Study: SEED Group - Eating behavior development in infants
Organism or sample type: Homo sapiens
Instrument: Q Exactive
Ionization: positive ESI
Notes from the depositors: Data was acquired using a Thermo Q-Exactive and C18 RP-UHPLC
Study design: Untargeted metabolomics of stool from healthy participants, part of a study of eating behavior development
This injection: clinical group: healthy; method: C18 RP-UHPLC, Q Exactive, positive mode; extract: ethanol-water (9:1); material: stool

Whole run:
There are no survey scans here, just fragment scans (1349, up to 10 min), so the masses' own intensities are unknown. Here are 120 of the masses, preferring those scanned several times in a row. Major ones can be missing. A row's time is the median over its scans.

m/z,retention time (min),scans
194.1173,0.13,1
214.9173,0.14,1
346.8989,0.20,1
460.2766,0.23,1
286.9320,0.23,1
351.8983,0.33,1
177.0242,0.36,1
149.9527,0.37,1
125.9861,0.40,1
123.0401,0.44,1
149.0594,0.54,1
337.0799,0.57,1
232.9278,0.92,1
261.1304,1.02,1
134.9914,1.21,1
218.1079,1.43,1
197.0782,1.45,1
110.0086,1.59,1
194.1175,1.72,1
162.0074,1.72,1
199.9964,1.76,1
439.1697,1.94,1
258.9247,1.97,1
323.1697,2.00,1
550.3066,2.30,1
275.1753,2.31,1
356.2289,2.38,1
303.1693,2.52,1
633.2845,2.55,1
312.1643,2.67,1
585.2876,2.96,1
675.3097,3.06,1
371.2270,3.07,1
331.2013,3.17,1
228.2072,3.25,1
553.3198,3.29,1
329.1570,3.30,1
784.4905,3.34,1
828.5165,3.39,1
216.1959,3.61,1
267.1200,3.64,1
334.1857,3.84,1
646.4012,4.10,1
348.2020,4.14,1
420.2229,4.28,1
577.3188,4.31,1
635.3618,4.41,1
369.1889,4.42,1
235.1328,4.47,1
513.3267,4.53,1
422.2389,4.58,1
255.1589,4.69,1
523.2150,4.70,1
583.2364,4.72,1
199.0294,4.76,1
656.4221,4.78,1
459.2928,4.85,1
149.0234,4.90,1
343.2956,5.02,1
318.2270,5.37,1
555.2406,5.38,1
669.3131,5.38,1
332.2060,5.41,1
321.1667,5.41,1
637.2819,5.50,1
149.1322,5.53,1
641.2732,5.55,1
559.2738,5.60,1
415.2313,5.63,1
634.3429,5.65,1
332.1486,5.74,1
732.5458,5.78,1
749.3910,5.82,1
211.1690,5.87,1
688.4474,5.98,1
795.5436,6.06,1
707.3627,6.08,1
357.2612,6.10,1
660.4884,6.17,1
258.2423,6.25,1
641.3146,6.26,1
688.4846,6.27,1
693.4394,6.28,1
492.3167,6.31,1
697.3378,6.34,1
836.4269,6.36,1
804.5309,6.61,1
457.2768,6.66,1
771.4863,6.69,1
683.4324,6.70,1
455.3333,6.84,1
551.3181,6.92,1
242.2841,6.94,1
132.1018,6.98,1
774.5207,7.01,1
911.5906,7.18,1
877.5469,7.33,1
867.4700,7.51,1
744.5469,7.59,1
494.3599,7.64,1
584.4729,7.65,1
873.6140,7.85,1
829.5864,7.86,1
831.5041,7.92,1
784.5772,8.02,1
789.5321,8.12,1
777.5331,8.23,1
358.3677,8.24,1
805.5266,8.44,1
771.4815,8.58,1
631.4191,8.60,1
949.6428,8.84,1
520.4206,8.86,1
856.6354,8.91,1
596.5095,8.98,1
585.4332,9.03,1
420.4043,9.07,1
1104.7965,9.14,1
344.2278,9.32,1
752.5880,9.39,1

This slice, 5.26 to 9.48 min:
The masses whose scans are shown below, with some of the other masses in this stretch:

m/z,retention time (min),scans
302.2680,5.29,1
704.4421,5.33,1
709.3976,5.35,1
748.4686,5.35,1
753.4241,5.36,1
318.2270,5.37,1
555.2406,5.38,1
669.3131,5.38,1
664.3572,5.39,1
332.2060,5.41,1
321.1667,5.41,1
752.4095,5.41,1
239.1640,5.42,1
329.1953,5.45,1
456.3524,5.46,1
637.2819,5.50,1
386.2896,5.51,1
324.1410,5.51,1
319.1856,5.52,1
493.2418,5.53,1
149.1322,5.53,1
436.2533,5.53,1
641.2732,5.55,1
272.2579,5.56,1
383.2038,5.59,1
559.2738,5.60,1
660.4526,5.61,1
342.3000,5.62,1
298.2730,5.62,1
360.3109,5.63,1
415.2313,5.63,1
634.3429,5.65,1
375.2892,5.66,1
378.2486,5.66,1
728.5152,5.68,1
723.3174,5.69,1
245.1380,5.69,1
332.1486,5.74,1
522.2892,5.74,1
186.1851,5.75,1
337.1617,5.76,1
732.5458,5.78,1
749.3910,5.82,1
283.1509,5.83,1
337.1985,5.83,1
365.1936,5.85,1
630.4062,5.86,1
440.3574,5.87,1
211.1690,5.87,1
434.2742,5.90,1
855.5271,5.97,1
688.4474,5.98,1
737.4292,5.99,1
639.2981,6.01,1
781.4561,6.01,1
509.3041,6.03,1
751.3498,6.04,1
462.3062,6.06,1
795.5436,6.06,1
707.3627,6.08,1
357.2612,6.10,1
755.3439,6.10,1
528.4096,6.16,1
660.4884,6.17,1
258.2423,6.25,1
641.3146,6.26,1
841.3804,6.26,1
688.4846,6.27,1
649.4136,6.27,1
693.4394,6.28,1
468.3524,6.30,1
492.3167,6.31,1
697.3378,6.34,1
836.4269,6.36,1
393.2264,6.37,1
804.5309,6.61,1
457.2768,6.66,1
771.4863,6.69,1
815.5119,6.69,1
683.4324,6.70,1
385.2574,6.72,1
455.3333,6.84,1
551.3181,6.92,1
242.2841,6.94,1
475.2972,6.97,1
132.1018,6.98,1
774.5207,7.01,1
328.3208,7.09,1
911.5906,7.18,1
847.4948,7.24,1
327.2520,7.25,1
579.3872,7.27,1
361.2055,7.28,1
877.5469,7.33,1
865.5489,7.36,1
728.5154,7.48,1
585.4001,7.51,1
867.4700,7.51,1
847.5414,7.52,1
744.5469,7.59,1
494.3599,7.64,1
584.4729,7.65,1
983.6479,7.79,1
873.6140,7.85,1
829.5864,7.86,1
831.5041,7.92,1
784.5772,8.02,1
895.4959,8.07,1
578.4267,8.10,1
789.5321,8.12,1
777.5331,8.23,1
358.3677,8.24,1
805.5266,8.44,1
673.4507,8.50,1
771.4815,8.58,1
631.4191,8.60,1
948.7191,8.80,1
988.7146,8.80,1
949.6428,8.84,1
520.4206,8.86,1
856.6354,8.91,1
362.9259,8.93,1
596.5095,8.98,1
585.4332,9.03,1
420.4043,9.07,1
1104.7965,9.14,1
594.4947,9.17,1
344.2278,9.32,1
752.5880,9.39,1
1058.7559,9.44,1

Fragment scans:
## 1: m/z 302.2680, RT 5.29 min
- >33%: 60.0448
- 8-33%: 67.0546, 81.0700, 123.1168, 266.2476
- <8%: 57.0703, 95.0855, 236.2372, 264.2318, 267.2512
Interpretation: Ion formula C17H36NO3+; adduct and structure open. Estimated probability 1.00.
Fragment ions:
  60.0448 C2H6NO+
  67.0546 C5H7+
  81.0700 C6H9+
  95.0855 C7H11+
  123.1168 C9H15+
  236.2372 C16H30N+
  266.2476 C17H32NO+ (loss of 2 H2O)

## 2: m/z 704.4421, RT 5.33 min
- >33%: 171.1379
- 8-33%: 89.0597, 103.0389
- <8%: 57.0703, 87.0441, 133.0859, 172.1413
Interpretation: Tentatively CCCCCCCC(=O)OCCOCCOCCOCCOCCOCCOCCOCCOCCOCCOCCOCC(=O)O (C32H62O15, [M+NH4]+). Estimated probability 0.54. Likely class: Carboxylic acids and derivatives.
Candidates for C32H62O15 [M+NH4]+, with the chance of each:
  CCCCCCCC(=O)OCCOCCOCCOCCOCCOCCOCCOCCOCCOCCOCCOCC(=O)O 0.54
  CCCCCCCC(=O)OCCOC(=O)COCCOCCOCCOCCOCCOCCOCCOCCOCCOCCO (in silico) 0.03
  other 0.43
Fragment ions:
  87.0441 C4H7O2+
  89.0597 C4H9O2+
  103.0389 C4H7O3+
  171.1379 C10H19O2+

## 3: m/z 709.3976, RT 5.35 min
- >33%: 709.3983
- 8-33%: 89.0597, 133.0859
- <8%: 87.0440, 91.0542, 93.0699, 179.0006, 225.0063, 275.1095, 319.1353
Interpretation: Elutes with scan 2, and the two masses fit one molecule, C32H62O15, as [M+NH4]+ there and [M+Na]+ here. The ion is then C32H62NaO15+.
Fragment ions:
  87.0440 C4H7O2+
  89.0597 C4H9O2+
  91.0542 C7H7+
  93.0699 C7H9+
  275.1095 C10H20NaO7+
  319.1353 C12H24NaO8+
  709.3983 C32H62NaO15+ precursor

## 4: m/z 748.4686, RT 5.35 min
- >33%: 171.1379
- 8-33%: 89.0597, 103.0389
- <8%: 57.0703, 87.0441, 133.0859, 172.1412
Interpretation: Ion C34H70NO16+, likely [M+NH4]+ of C34H66O16; structure open. Estimated probability 0.99. Likely class: Carboxylic acids and derivatives.
Candidates for C34H66O16 [M+NH4]+, with the chance of each:
  CCCCCCCC(=O)OCCOCCOCCOCCOCCOCCOCCOCCOCCOCCOCCOCCOCC(=O)O 0.46
  other 0.54
Fragment ions:
  87.0441 C4H7O2+
  89.0597 C4H9O2+
  103.0389 C4H7O3+
  171.1379 C10H19O2+

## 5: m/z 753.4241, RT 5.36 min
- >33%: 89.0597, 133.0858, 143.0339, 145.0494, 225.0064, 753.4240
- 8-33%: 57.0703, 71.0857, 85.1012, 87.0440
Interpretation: Elutes with scan 4, and the two masses fit one molecule, C34H66O16, as [M+NH4]+ there and [M+Na]+ here. That would make the ion C34H66NaO16+.
Fragment ions:
  57.0703 C4H9+
  71.0857 C5H11+
  85.1012 C6H13+
  87.0440 C4H7O2+
  89.0597 C4H9O2+
  143.0339 C6H7O4+
  145.0494 C6H9O4+
  753.4240 C34H66NaO16+ precursor

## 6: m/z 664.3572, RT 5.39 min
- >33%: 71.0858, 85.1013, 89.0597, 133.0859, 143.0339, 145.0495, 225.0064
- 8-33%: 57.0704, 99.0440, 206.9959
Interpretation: Ion C28H58NO14S+, likely [M+NH4]+ of C28H54O14S; structure open. Estimated probability 0.93. Likely class: Fatty Acyls.
Candidates for C28H54O14S [M+NH4]+, with the chance of each:
  CCCCCCCCCCOCCOCCOCCOCCOCCOCCOCCOC(=O)CC(C(=O)O)S(=O)(=O)O (in silico) 0.05
  CCCCCCCCCCOCCOCCOCCOCCOCCOCCOCCOC(=O)C(CC(=O)O)S(=O)(=O)O (in silico) 0.05
  other 0.90
Fragment ions:
  57.0704 C4H9+
  71.0858 C5H11+
  85.1013 C6H13+
  89.0597 C4H9O2+
  99.0440 C5H7O2+
  143.0339 C6H7O4+
  145.0495 C6H9O4+
  206.9959 C6H7O6S+
  225.0064 C6H9O7S+

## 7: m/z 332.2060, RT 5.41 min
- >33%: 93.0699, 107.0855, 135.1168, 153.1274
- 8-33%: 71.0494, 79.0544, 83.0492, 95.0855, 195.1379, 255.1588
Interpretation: Ion C16H30NO6+, likely [M+NH4]+ of C16H26O6; structure open. Estimated probability 0.97.
Fragment ions:
  71.0494 C4H7O+
  79.0544 C6H7+
  83.0492 C5H7O+
  93.0699 C7H9+
  95.0855 C7H11+
  107.0855 C8H11+
  135.1168 C10H15+
  153.1274 C10H17O+
  195.1379 C12H19O2+
  255.1588 C14H23O4+ (loss of C2H7NO2)

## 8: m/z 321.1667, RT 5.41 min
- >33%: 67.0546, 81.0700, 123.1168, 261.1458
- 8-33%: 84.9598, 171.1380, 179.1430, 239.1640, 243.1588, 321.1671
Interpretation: Ion C16H26NaO5+, likely [M+Na]+ of C16H26O5; structure open. Estimated probability 0.74.
Fragment ions:
  67.0546 C5H7+
  81.0700 C6H9+
  123.1168 C9H15+
  171.1380 C10H19O2+
  179.1430 C12H19O+
  239.1640 C14H23O3+ (loss of C2H3NaO2)
  243.1588 C13H23O4+ (loss of C3H3NaO)
  261.1458 C14H22NaO3+ (loss of C2H4O2)
  321.1671 C16H26NaO5+ precursor

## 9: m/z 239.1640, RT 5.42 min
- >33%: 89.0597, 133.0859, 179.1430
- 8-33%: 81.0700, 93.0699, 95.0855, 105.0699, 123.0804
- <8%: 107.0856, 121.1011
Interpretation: Ion C14H23O3+, likely [M+H]+ of C14H22O3; structure open. Estimated probability 0.93.
Fragment ions:
  81.0700 C6H9+
  93.0699 C7H9+
  95.0855 C7H11+
  105.0699 C8H9+
  107.0856 C8H11+
  121.1011 C9H13+
  123.0804 C8H11O+
  179.1430 C12H19O+ (loss of C2H4O2)

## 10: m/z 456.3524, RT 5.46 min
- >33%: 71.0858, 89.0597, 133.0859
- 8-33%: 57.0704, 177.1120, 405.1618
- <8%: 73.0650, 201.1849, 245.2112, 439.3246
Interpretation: Ion C22H50NO8+, likely [M+NH4]+ of C22H46O8; structure open. Estimated probability 0.98. Likely class: Organooxygen compounds.
Candidates for C22H46O8 [M+NH4]+, with the chance of each:
  CCCCCCCCOCCOCCOCCOCCOCCOCCOCCO 0.47
  CCCCC(CC)COCCOCCOCCOCCOCCOCCOCCO 0.09
  other 0.44
Fragment ions:
  57.0704 C4H9+
  71.0858 C5H11+
  73.0650 C4H9O+
  89.0597 C4H9O2+
  177.1120 C8H17O4+
  201.1849 C12H25O2+
  245.2112 C14H29O3+
  439.3246 C22H47O8+ (loss of NH3)

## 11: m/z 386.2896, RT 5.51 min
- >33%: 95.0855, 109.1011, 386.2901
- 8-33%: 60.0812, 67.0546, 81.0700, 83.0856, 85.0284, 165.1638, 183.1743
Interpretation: Ion formula C21H40NO5+; adduct and structure open. Estimated probability 1.00.
Fragment ions:
  60.0812 C3H10N+
  67.0546 C5H7+
  81.0700 C6H9+
  83.0856 C6H11+
  85.0284 C4H5O2+
  95.0855 C7H11+
  109.1011 C8H13+
  165.1638 C12H21+
  183.1743 C12H23O+
  386.2901 C21H40NO5+ precursor

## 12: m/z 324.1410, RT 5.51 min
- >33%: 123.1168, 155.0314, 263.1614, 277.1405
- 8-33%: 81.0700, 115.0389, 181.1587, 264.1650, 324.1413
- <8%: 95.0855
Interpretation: Ion C14H23NNaO6+, likely [M+Na]+ of C14H23NO6; structure open. Estimated probability 0.91. Likely class: Fatty Acyls.
Fragment ions:
  81.0700 C6H9+
  95.0855 C7H11+
  115.0389 C5H7O3+
  123.1168 C9H15+
  155.0314 C5H8NaO4+
  181.1587 C12H21O+
  324.1413 C14H23NNaO6+ precursor

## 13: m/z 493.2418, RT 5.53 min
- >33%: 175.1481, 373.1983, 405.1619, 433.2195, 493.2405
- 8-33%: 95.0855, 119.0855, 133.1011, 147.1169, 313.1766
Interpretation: Ion C24H38NaO9+, likely [M+Na]+ of C24H38O9; structure open. Estimated probability 0.91.
Fragment ions:
  95.0855 C7H11+
  119.0855 C9H11+
  147.1169 C11H15+
  175.1481 C13H19+
  313.1766 C18H26NaO3+
  373.1983 C20H30NaO5+
  433.2195 C22H34NaO7+ (loss of C2H4O2)
  493.2405 C24H38NaO9+ precursor

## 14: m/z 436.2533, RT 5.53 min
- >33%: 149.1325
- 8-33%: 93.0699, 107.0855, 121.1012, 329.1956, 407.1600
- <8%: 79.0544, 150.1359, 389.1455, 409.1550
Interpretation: Ion C20H38NO9+, likely [M+NH4]+ of C20H34O9; structure open. Estimated probability 0.93.
Fragment ions:
  79.0544 C6H7+
  93.0699 C7H9+
  107.0855 C8H11+
  121.1012 C9H13+
  149.1325 C11H17+
  329.1956 C17H29O6+

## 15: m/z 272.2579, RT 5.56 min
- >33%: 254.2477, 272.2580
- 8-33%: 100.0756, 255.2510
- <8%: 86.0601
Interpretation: Ion C16H34NO2+, likely [M+H]+ of C16H33NO2; structure open. Estimated probability 0.81.
Candidates for C16H33NO2 [M+H]+, with the chance of each:
  CCCCCCCCCCCCN1CCOC(O)C1 (in silico) 0.11
  other 0.89
Fragment ions:
  86.0601 C4H8NO+
  100.0756 C5H10NO+
  254.2477 C16H32NO+ (loss of H2O)
  272.2580 C16H34NO2+ precursor

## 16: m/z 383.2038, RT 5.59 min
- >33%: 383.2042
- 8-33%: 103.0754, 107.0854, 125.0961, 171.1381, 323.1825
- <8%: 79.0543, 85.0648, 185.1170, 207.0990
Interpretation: Ion C18H32NaO7+, likely [M+Na]+ of C18H32O7; structure open. Estimated probability 0.75.
Fragment ions:
  79.0543 C6H7+
  85.0648 C5H9O+
  103.0754 C5H11O2+
  107.0854 C8H11+
  125.0961 C8H13O+
  171.1381 C10H19O2+
  185.1170 C10H17O3+
  207.0990 C10H16NaO3+
  323.1825 C16H28NaO5+ (loss of C2H4O2)
  383.2042 C18H32NaO7+ precursor

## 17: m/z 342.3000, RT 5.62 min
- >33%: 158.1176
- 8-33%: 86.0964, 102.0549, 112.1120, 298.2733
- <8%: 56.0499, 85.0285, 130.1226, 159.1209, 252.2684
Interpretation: Tentative composition C20H40NO3+. Estimated probability 0.85.
Fragment ions:
  85.0285 C4H5O2+
  86.0964 C5H12N+
  102.0549 C4H8NO2+
  112.1120 C7H14N+
  130.1226 C7H16NO+
  158.1176 C8H16NO2+
  252.2684 C17H34N+ (loss of C3H6O3)
  298.2733 C18H36NO2+ (loss of C2H4O)

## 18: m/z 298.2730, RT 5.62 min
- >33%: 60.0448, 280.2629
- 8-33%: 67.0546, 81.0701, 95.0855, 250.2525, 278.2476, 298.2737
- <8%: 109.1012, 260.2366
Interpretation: Ion formula C18H36NO2+; adduct and structure open. Estimated probability 1.00.
Fragment ions:
  60.0448 C2H6NO+
  67.0546 C5H7+
  81.0701 C6H9+
  95.0855 C7H11+
  109.1012 C8H13+
  250.2525 C17H32N+ (loss of CH4O2)
  280.2629 C18H34NO+ (loss of H2O)
  298.2737 C18H36NO2+ precursor

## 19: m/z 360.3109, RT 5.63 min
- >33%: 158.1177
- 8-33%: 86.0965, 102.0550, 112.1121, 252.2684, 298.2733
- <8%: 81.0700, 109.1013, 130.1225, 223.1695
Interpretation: Tentative composition C20H42NO4+. Estimated probability 0.84.
Fragment ions:
  81.0700 C6H9+
  86.0965 C5H12N+
  102.0550 C4H8NO2+
  109.1013 C8H13+
  112.1121 C7H14N+
  130.1225 C7H16NO+
  158.1177 C8H16NO2+
  252.2684 C17H34N+
  298.2733 C18H36NO2+ (loss of C2H6O2)

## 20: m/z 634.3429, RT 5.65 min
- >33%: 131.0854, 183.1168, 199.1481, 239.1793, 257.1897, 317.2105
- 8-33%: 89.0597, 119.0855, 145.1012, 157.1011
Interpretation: Ion C30H52NO13+, likely [M+NH4]+ of C30H48O13; structure open. Estimated probability 0.98.
Fragment ions:
  89.0597 C4H9O2+
  119.0855 C9H11+
  131.0854 C10H11+
  145.1012 C11H13+
  157.1011 C12H13+
  183.1168 C14H15+
  199.1481 C15H19+
  239.1793 C18H23+
  257.1897 C18H25O+
  317.2105 C20H29O3+

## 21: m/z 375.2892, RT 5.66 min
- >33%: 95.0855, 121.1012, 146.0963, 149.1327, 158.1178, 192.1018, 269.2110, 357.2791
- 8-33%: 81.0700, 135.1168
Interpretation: Mass differences fit H2O to 357.2791. Low-mass fragments fit 158.1178 C8H16NO2+, 149.1327 C11H17+, 146.0963 C10H12N+, 135.1168 C10H15+, 121.1012 C9H13+, 95.0855 C7H11+, 81.0700 C6H9+.

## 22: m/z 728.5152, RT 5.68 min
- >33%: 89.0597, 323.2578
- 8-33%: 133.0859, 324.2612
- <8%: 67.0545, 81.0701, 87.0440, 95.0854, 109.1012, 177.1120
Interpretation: Tentative composition C36H74NO13+. Estimated probability 0.51.
Fragment ions:
  67.0545 C5H7+
  81.0701 C6H9+
  87.0440 C4H7O2+
  89.0597 C4H9O2+
  95.0854 C7H11+
  109.1012 C8H13+
  177.1120 C8H17O4+
  323.2578 C20H35O3+

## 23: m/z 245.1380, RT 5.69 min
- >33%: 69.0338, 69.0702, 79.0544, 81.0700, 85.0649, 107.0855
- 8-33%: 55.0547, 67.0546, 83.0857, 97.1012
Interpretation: Mass differences fit C6H10O5 to 83.0857. Low-mass fragments fit 107.0855 C8H11+, 97.1012 C7H13+, 85.0649 C5H9O+, 83.0857 C6H11+, 81.0700 C6H9+, 79.0544 C6H7+, 69.0702 C5H9+, 69.0338 C4H5O+, 67.0546 C5H7+, 55.0547 C4H7+.

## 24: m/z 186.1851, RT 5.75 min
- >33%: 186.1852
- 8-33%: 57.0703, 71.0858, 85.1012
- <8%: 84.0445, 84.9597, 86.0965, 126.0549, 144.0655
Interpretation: Ion formula C11H24NO+; adduct and structure open. Estimated probability 1.00.
Fragment ions:
  57.0703 C4H9+
  71.0858 C5H11+
  85.1012 C6H13+
  186.1852 C11H24NO+ precursor

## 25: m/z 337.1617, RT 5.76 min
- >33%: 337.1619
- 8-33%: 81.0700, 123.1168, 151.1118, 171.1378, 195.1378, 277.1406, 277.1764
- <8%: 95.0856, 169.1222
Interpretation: Ion C16H26NaO6+, likely [M+Na]+ of C16H26O6; structure open. Estimated probability 0.94.
Fragment ions:
  81.0700 C6H9+
  95.0856 C7H11+
  123.1168 C9H15+
  151.1118 C10H15O+
  169.1222 C10H17O2+
  171.1378 C10H19O2+
  195.1378 C12H19O2+
  277.1406 C14H22NaO4+ (loss of C2H4O2)
  337.1619 C16H26NaO6+ precursor

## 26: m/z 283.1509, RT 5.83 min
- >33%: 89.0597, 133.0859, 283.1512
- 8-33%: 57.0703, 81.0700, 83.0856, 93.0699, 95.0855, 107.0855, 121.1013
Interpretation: Tentative composition C13H24NaO5+. A better scan would help confirm this. Estimated probability 0.81.
Fragment ions:
  57.0703 C4H9+
  81.0700 C6H9+
  83.0856 C6H11+
  89.0597 C4H9O2+
  93.0699 C7H9+
  95.0855 C7H11+
  107.0855 C8H11+
  121.1013 C9H13+
  283.1512 C13H24NaO5+ precursor

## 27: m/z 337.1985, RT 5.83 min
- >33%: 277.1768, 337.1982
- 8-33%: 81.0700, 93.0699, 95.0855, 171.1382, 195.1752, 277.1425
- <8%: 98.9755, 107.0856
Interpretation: Ion C17H30NaO5+, likely [M+Na]+ of C17H30O5; structure open. Estimated probability 0.73.
Fragment ions:
  81.0700 C6H9+
  93.0699 C7H9+
  95.0855 C7H11+
  107.0856 C8H11+
  171.1382 C10H19O2+
  195.1752 C13H23O+
  277.1768 C15H26NaO3+ (loss of C2H4O2)
  337.1982 C17H30NaO5+ precursor

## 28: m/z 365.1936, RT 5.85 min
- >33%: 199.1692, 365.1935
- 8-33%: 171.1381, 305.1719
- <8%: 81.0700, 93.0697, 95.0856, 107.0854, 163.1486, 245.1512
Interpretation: Ion C18H30NaO6+, likely [M+Na]+ of C18H30O6; structure open. Estimated probability 0.99.
Candidates for C18H30O6 [M+Na]+, with the chance of each:
  (5,9-diacetyloxycyclododecyl) acetate, CC(=O)OC1CCCC(OC(C)=O)CCCC(OC(C)=O)CCC1 0.43
  (1,1-diacetyloxy-2-ethenyldecyl) acetate, C=CC(CCCCCCCC)C(OC(C)=O)(OC(C)=O)OC(C)=O 0.04
  other 0.53
Fragment ions:
  95.0856 C7H11+
  107.0854 C8H11+
  171.1381 C10H19O2+
  199.1692 C12H23O2+
  245.1512 C14H22NaO2+
  305.1719 C16H26NaO4+ (loss of C2H4O2)
  365.1935 C18H30NaO6+ precursor

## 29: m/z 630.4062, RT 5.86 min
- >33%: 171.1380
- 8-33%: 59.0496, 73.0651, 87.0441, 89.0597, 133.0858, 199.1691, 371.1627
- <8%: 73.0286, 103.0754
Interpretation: Ion C29H60NO13+, likely [M+NH4]+ of C29H56O13; structure open. Estimated probability 0.95. Likely class: Carboxylic acids and derivatives.
Candidates for C29H56O13 [M+NH4]+, with the chance of each:
  CCCCCCCC(=O)OCCOCCOCCOCCOCCOCCOCCOCCOCCOCCC(=O)O 0.42
  CCCCCCCC(=O)OCCOCCOCCOCCOCCOCCOCCOCCOCCOCC(=O)OC 0.14
  CCCCC(CC)C(=O)OCCOCCOCCOCCOCCOCCOCCOCCOCCOCCC(=O)O 0.08
  other 0.36
Fragment ions:
  59.0496 C3H7O+
  73.0286 C3H5O2+
  73.0651 C4H9O+
  87.0441 C4H7O2+
  89.0597 C4H9O2+
  103.0754 C5H11O2+
  171.1380 C10H19O2+
  199.1691 C12H23O2+

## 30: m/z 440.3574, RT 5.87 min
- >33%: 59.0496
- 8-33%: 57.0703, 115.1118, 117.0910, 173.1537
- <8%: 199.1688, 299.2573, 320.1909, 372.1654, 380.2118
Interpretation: Ion C22H50NO7+, likely [M+NH4]+ of C22H46O7; structure open. Estimated probability 0.95. Likely class: Organooxygen compounds.
Candidates for C22H46O7 [M+NH4]+, with the chance of each:
  CCCCOCC(C)OCC(C)OCC(C)OCC(C)OCC(C)OCC(C)O 0.09
  CCCCOC(C)COC(C)COC(C)COC(C)COC(C)COC(C)CO 0.07
  other 0.84
Fragment ions:
  57.0703 C4H9+
  59.0496 C3H7O+
  115.1118 C7H15O+
  117.0910 C6H13O2+
  173.1537 C10H21O2+
  199.1688 C12H23O2+

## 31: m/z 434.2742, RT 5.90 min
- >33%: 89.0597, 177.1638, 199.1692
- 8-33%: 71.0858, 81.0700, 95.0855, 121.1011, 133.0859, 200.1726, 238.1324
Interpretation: Ion C21H40NO8+, likely [M+NH4]+ of C21H36O8; structure open. This ion alone may not settle the call. Estimated probability 0.74.
Fragment ions:
  71.0858 C5H11+
  81.0700 C6H9+
  89.0597 C4H9O2+
  95.0855 C7H11+
  121.1011 C9H13+
  177.1638 C13H21+
  199.1692 C12H23O2+

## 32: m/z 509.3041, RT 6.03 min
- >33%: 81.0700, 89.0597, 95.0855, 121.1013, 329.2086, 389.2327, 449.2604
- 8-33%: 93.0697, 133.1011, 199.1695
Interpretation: Low-mass fragments fit 121.1013 C9H13+, 95.0855 C7H11+, 93.0697 C7H9+, 89.0597 C4H9O2+, 81.0700 C6H9+. Commonly read as 89.0597 (polyethylene glycol unit), though other structures fit.

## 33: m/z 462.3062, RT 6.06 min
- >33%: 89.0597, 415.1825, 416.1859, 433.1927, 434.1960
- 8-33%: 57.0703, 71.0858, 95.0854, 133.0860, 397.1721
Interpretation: Tentative composition C23H44NO8+. This spectrum alone may not be enough to confirm it. Some main peaks are unassigned, so the spectrum may be mixed.

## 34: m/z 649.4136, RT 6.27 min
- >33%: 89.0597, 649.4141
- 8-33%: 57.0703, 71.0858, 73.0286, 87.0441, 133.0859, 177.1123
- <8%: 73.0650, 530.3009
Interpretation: Ion C31H62NaO12+, likely [M+Na]+ of C31H62O12; structure open. This ion alone may not settle the call. Estimated probability 0.83.
Fragment ions:
  57.0703 C4H9+
  71.0858 C5H11+
  73.0286 C3H5O2+
  73.0650 C4H9O+
  87.0441 C4H7O2+
  89.0597 C4H9O2+
  177.1123 C8H17O4+
  649.4141 C31H62NaO12+ precursor

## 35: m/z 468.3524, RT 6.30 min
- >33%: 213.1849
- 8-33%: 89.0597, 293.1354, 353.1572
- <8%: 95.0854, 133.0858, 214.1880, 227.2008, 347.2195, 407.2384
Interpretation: [M+NH4]+ of C23H46O8; a weak lead is CCCCCCCCCCC(=O)OCCOCCOCCOCCOCCOCCO or something close to it. Estimated probability 0.51. Likely class: Fatty Acyls.
Candidates for C23H46O8 [M+NH4]+, with the chance of each:
  CCCCCCCCCCC(=O)OCCOCCOCCOCCOCCOCCO 0.27
  other 0.73
Fragment ions:
  89.0597 C4H9O2+
  95.0854 C7H11+
  213.1849 C13H25O2+

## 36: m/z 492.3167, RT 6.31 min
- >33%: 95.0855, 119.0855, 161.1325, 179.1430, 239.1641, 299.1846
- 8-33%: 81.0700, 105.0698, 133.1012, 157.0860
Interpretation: Ion C24H46NO9+, likely [M+NH4]+ of C24H42O9; structure open. Estimated probability 0.96.
Fragment ions:
  81.0700 C6H9+
  95.0855 C7H11+
  105.0698 C8H9+
  119.0855 C9H11+
  157.0860 C8H13O3+
  161.1325 C12H17+
  179.1430 C12H19O+
  239.1641 C14H23O3+
  299.1846 C16H27O5+

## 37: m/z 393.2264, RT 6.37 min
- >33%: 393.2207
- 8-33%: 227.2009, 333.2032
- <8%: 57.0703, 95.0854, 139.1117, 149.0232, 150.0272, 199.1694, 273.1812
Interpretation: Low-mass fragments fit 139.1117 C9H15O+, 95.0854 C7H11+, 57.0703 C4H9+.

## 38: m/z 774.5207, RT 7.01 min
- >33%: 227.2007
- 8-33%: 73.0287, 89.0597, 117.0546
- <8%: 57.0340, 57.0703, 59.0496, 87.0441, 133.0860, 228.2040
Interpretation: [M+NH4]+ of C37H72O15; a weak lead is CCCCCCCCCCCC(=O)OCCOCCOCCOCCOCCOCCOCCOCCOCCOCCOCCOCCC(=O)O or something close to it. Estimated probability 0.51. Likely class: Carboxylic acids and derivatives.
Candidates for C37H72O15 [M+NH4]+, with the chance of each:
  CCCCCCCCCCCC(=O)OCCOCCOCCOCCOCCOCCOCCOCCOCCOCCOCCOCCC(=O)O 0.24
  CCCCCCCCCCCC(=O)OCCOCCOCCOCCOCCOCCOCCOCCOCCOCCOCCOCC(=O)OC 0.16
  other 0.60
Fragment ions:
  57.0340 C3H5O+
  59.0496 C3H7O+
  73.0287 C3H5O2+
  87.0441 C4H7O2+
  89.0597 C4H9O2+
  117.0546 C5H9O3+
  227.2007 C14H27O2+

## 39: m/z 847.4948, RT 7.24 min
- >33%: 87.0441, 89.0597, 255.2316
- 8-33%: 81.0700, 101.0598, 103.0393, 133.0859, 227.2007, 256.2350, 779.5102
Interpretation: Low-mass fragments fit 103.0393 C4H7O3+, 101.0598 C5H9O2+, 89.0597 C4H9O2+, 87.0441 C4H7O2+, 81.0700 C6H9+. Commonly read as 89.0597 (polyethylene glycol unit), though other structures fit.

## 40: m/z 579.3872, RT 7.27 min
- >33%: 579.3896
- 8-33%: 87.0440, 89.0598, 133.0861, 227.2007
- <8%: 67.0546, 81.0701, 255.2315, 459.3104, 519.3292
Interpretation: Ion C31H56NaO8+, likely [M+Na]+ of C31H56O8; structure open. This ion alone may not settle the call. Estimated probability 0.70.
Fragment ions:
  67.0546 C5H7+
  81.0701 C6H9+
  87.0440 C4H7O2+
  227.2007 C14H27O2+
  255.2315 C16H31O2+
  519.3292 C28H48NaO7+ (loss of C3H8O)
  579.3896 C31H56NaO8+ precursor

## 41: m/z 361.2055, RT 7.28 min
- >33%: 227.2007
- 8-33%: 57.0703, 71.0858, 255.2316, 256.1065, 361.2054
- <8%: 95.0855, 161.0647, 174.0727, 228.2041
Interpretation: Low-mass fragments fit 95.0855 C7H11+, 71.0858 C5H11+, 57.0703 C4H9+.

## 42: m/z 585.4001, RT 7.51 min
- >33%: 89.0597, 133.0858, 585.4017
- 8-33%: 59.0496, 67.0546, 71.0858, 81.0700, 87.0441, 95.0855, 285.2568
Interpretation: Formula candidates: C32H57O9+, score 0.78. Top candidate: [M+H]+ of C32H56O9. Assuming C32H57O9+: assigned product ions: 285.2568 C21H33+, 95.0855 C7H11+, 87.0441 C4H7O2+, 81.0700 C6H9+, 71.0858 C5H11+, 67.0546 C5H7+, 59.0496 C3H7O+.

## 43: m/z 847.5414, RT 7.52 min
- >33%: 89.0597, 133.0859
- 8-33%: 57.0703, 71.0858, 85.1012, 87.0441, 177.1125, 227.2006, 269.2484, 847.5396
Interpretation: Tentative composition C42H80NaO15+. This ion alone may not settle the call. Estimated probability 0.72.
Fragment ions:
  57.0703 C4H9+
  71.0858 C5H11+
  85.1012 C6H13+
  87.0441 C4H7O2+
  89.0597 C4H9O2+
  177.1125 C8H17O4+
  227.2006 C14H27O2+
  269.2484 C17H33O2+
  847.5396 C42H80NaO15+ precursor

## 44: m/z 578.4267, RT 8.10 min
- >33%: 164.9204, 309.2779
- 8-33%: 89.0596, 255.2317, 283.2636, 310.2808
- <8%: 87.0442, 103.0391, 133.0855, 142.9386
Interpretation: Tentative composition C30H60NO9+. Estimated probability 0.56.
Candidates for C30H56O9 [M+NH4]+, with the chance of each:
  CCCCCCCCC=CCCCCCCCC(=O)OCCOCCOCCOCCOCCOCC(=O)O (in silico) 0.12
  other 0.88
Fragment ions:
  87.0442 C4H7O2+
  89.0596 C4H9O2+
  103.0391 C4H7O3+
  255.2317 C16H31O2+
  283.2636 C18H35O2+
  309.2779 C20H37O2+

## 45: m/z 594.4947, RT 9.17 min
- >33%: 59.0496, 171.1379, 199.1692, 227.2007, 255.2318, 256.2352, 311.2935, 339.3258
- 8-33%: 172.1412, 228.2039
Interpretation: Ion C32H68NO8+, likely [M+NH4]+ of C32H64O8; structure open. Estimated probability 0.97. Likely class: Fatty Acyls.
Candidates for C32H64O8 [M+NH4]+, with the chance of each:
  CCCCCCCCCCCCCCCCCC(=O)OCCOCCOCCOCCOCCOCCOCC 0.17
  CCCCCCCCCCCCCCCCCCCC(=O)OCCOCCOCCOCCOCCOCCO (in silico) 0.05
  other 0.78
Fragment ions:
  59.0496 C3H7O+
  171.1379 C10H19O2+
  199.1692 C12H23O2+
  227.2007 C14H27O2+
  255.2318 C16H31O2+
  311.2935 C20H39O2+

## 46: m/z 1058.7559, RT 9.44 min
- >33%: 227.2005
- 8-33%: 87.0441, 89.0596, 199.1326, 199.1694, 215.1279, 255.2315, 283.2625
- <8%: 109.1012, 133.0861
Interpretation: Low-mass fragments fit 109.1012 C8H13+, 89.0596 C4H9O2+, 87.0441 C4H7O2+. Commonly read as 89.0596 (polyethylene glycol unit), though other structures fit.

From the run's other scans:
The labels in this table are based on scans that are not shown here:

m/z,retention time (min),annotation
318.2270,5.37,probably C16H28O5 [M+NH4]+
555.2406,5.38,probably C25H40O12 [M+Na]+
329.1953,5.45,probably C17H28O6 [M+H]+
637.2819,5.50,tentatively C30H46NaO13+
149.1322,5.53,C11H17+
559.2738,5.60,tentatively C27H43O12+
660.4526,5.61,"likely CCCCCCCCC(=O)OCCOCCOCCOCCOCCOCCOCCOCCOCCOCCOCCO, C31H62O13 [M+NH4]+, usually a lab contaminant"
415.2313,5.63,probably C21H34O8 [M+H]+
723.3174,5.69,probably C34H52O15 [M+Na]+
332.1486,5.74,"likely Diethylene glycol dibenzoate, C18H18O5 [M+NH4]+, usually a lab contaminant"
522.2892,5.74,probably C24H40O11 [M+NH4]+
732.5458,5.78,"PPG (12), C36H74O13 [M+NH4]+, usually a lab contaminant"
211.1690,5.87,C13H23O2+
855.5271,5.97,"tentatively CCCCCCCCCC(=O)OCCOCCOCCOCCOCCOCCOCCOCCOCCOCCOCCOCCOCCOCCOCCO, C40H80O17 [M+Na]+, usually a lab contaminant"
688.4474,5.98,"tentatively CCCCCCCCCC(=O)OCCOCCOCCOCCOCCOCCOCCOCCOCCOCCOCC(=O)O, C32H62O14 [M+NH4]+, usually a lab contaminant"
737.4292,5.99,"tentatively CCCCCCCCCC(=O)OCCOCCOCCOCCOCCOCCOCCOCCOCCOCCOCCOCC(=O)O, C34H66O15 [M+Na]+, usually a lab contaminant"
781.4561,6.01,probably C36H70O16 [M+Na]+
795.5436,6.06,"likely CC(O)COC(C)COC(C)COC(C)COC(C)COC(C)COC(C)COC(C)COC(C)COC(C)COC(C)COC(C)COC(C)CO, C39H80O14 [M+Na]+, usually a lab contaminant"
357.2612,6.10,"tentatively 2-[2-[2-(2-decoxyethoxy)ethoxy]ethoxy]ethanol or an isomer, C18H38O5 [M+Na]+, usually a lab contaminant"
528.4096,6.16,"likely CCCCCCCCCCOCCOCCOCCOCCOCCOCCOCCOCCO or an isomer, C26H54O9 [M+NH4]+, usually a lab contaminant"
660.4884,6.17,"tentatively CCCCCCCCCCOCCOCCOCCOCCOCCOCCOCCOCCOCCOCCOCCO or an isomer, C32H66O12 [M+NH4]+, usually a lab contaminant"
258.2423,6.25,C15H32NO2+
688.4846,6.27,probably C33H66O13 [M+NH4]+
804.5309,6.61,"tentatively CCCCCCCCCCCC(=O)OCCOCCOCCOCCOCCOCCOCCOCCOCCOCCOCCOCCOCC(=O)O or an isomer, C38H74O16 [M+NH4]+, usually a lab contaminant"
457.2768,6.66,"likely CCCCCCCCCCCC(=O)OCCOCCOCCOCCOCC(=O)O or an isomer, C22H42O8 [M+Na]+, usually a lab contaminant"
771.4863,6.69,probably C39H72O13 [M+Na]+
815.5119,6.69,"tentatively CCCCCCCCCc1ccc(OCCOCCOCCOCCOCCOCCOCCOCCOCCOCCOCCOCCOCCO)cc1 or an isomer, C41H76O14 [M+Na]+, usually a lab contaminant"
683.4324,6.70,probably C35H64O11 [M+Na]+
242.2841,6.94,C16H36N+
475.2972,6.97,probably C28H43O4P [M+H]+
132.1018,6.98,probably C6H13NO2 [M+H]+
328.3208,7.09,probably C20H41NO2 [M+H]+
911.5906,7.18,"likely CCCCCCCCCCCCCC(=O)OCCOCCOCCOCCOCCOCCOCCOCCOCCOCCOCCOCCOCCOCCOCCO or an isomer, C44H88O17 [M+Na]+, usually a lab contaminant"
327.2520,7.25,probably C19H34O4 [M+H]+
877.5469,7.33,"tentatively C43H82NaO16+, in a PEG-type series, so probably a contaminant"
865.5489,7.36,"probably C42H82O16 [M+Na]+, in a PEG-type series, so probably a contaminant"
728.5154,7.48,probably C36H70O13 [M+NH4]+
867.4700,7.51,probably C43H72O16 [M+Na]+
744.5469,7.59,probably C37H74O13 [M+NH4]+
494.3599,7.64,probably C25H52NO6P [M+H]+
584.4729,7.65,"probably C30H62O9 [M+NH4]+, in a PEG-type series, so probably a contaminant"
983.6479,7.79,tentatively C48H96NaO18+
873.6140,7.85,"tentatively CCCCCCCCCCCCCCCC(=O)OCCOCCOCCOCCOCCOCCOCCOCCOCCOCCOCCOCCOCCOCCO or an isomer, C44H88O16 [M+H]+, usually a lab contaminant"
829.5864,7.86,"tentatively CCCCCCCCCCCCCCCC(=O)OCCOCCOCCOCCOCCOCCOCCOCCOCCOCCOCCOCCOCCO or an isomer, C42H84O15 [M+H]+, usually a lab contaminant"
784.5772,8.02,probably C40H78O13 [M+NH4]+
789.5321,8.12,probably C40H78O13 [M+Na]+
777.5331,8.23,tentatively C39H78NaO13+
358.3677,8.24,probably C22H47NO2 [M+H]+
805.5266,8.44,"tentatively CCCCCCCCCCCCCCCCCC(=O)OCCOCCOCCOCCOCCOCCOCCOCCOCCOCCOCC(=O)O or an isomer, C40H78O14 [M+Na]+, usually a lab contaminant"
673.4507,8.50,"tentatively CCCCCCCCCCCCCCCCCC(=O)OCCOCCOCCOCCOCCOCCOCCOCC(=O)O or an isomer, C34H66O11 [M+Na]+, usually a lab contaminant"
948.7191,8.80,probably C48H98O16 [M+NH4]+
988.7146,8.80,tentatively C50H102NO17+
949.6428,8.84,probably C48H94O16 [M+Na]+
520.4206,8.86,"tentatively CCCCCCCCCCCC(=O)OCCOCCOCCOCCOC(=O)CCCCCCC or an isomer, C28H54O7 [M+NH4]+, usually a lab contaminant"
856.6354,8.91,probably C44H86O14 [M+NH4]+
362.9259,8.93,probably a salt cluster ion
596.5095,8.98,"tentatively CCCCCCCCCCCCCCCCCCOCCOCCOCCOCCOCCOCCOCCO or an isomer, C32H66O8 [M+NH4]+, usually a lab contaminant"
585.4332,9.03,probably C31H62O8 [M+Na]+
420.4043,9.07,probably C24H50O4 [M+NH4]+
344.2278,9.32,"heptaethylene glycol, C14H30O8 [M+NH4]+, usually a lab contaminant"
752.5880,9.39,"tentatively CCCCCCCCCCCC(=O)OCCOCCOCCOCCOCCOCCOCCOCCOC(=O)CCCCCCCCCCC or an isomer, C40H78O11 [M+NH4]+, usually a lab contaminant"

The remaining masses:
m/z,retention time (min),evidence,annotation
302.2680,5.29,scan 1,C17H36NO3+
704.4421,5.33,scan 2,"tentatively CCCCCCCC(=O)OCCOCCOCCOCCOCCOCCOCCOCCOCCOCCOCCOCC(=O)O, C32H62O15 [M+NH4]+, usually a lab contaminant"
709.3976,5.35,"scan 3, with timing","probably [M+Na]+ of the molecule that gives 704.4421 (C32H62O15), usually a lab contaminant"
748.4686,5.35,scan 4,probably C34H66O16 [M+NH4]+
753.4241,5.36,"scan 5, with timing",probably [M+Na]+ of the molecule that gives 748.4686 (C34H66O16)
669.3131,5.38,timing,probably [M+Na]+ of the molecule that gives 664.3572 (C28H54O14S)
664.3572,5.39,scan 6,probably C28H54O14S [M+NH4]+
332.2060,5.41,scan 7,probably C16H26O6 [M+NH4]+
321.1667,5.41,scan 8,probably C16H26O5 [M+Na]+
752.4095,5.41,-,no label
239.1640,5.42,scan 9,probably C14H22O3 [M+H]+
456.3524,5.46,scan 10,probably C22H46O8 [M+NH4]+
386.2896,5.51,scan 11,C21H40NO5+
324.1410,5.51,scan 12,probably C14H23NO6 [M+Na]+
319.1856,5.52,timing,probably [M+NH4]+ of the molecule that gives 324.1410 (C14H23NO6)
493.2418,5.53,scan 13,probably C24H38O9 [M+Na]+
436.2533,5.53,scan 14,probably C20H34O9 [M+NH4]+
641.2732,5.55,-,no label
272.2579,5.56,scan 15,probably C16H33NO2 [M+H]+
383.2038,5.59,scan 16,probably C18H32O7 [M+Na]+
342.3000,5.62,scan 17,tentatively C20H40NO3+
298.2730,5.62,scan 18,C18H36NO2+
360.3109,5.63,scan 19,tentatively C20H42NO4+
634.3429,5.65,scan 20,probably C30H48O13 [M+NH4]+
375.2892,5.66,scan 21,no label
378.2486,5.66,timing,probably [M+NH4]+ of the molecule that gives 383.2038 (C18H32O7)
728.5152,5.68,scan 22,tentatively C36H74NO13+
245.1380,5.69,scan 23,no label
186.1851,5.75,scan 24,C11H24NO+
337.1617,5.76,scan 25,probably C16H26O6 [M+Na]+
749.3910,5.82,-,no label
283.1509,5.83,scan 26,tentatively C13H24NaO5+
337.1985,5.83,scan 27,probably C17H30O5 [M+Na]+
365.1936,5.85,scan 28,probably C18H30O6 [M+Na]+
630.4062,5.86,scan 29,probably C29H56O13 [M+NH4]+
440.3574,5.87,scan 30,"probably C22H46O7 [M+NH4]+, in a PEG-type series, so probably a contaminant"
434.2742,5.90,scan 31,probably C21H36O8 [M+NH4]+
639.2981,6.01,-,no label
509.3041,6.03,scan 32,no label
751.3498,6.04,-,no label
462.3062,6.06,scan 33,tentatively C23H44NO8+ (the spectrum may be mixed)
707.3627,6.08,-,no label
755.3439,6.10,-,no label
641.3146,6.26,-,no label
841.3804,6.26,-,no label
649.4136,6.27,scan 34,probably C31H62O12 [M+Na]+
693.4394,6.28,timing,probably [M+Na]+ of the molecule that gives 688.4846 (C33H66O13)
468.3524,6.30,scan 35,"tentatively CCCCCCCCCCC(=O)OCCOCCOCCOCCOCCOCCO or an isomer, C23H46O8 [M+NH4]+, usually a lab contaminant"
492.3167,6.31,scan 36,probably C24H42O9 [M+NH4]+
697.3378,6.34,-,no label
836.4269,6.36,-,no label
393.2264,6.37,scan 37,no label
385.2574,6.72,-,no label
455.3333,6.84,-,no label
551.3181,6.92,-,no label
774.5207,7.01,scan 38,"tentatively CCCCCCCCCCCC(=O)OCCOCCOCCOCCOCCOCCOCCOCCOCCOCCOCCOCCC(=O)O or an isomer, C37H72O15 [M+NH4]+, usually a lab contaminant"
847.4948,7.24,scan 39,no label
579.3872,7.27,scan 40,probably C31H56O8 [M+Na]+
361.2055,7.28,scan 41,no label
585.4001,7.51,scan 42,no label
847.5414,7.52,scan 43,tentatively C42H80NaO15+
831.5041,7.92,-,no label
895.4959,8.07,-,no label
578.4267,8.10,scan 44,tentatively C30H60NO9+
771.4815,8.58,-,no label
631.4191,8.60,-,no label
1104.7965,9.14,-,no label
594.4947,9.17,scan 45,probably C32H64O8 [M+NH4]+
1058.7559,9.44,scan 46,no label

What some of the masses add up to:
- At 5.33 min, 2 masses probably come from one molecule, tentatively CCCCCCCC(=O)OCCOCCOCCOCCOCCOCCOCCOCCOCCOCCOCCOCC(=O)O (C32H62O15), usually a lab contaminant: 704.4421 [M+NH4]+ and 709.3976 [M+Na]+.
- At 5.35 min, 2 masses probably come from one molecule, C34H66O16: 748.4686 [M+NH4]+ and 753.4241 [M+Na]+.
- At 5.39 min, 2 masses probably come from one molecule, C28H54O14S: 664.3572 [M+NH4]+ and 669.3131 [M+Na]+.
- At 5.51 min, 2 masses probably come from one molecule, C14H23NO6: 324.1410 [M+Na]+ and 319.1856 [M+NH4]+.
- At 5.59 min, 2 masses probably come from one molecule, C18H32O7: 383.2038 [M+Na]+ and 378.2486 [M+NH4]+.
- At 6.27 min, 2 masses probably come from one molecule, C33H66O13: 688.4846 [M+NH4]+ and 693.4394 [M+Na]+.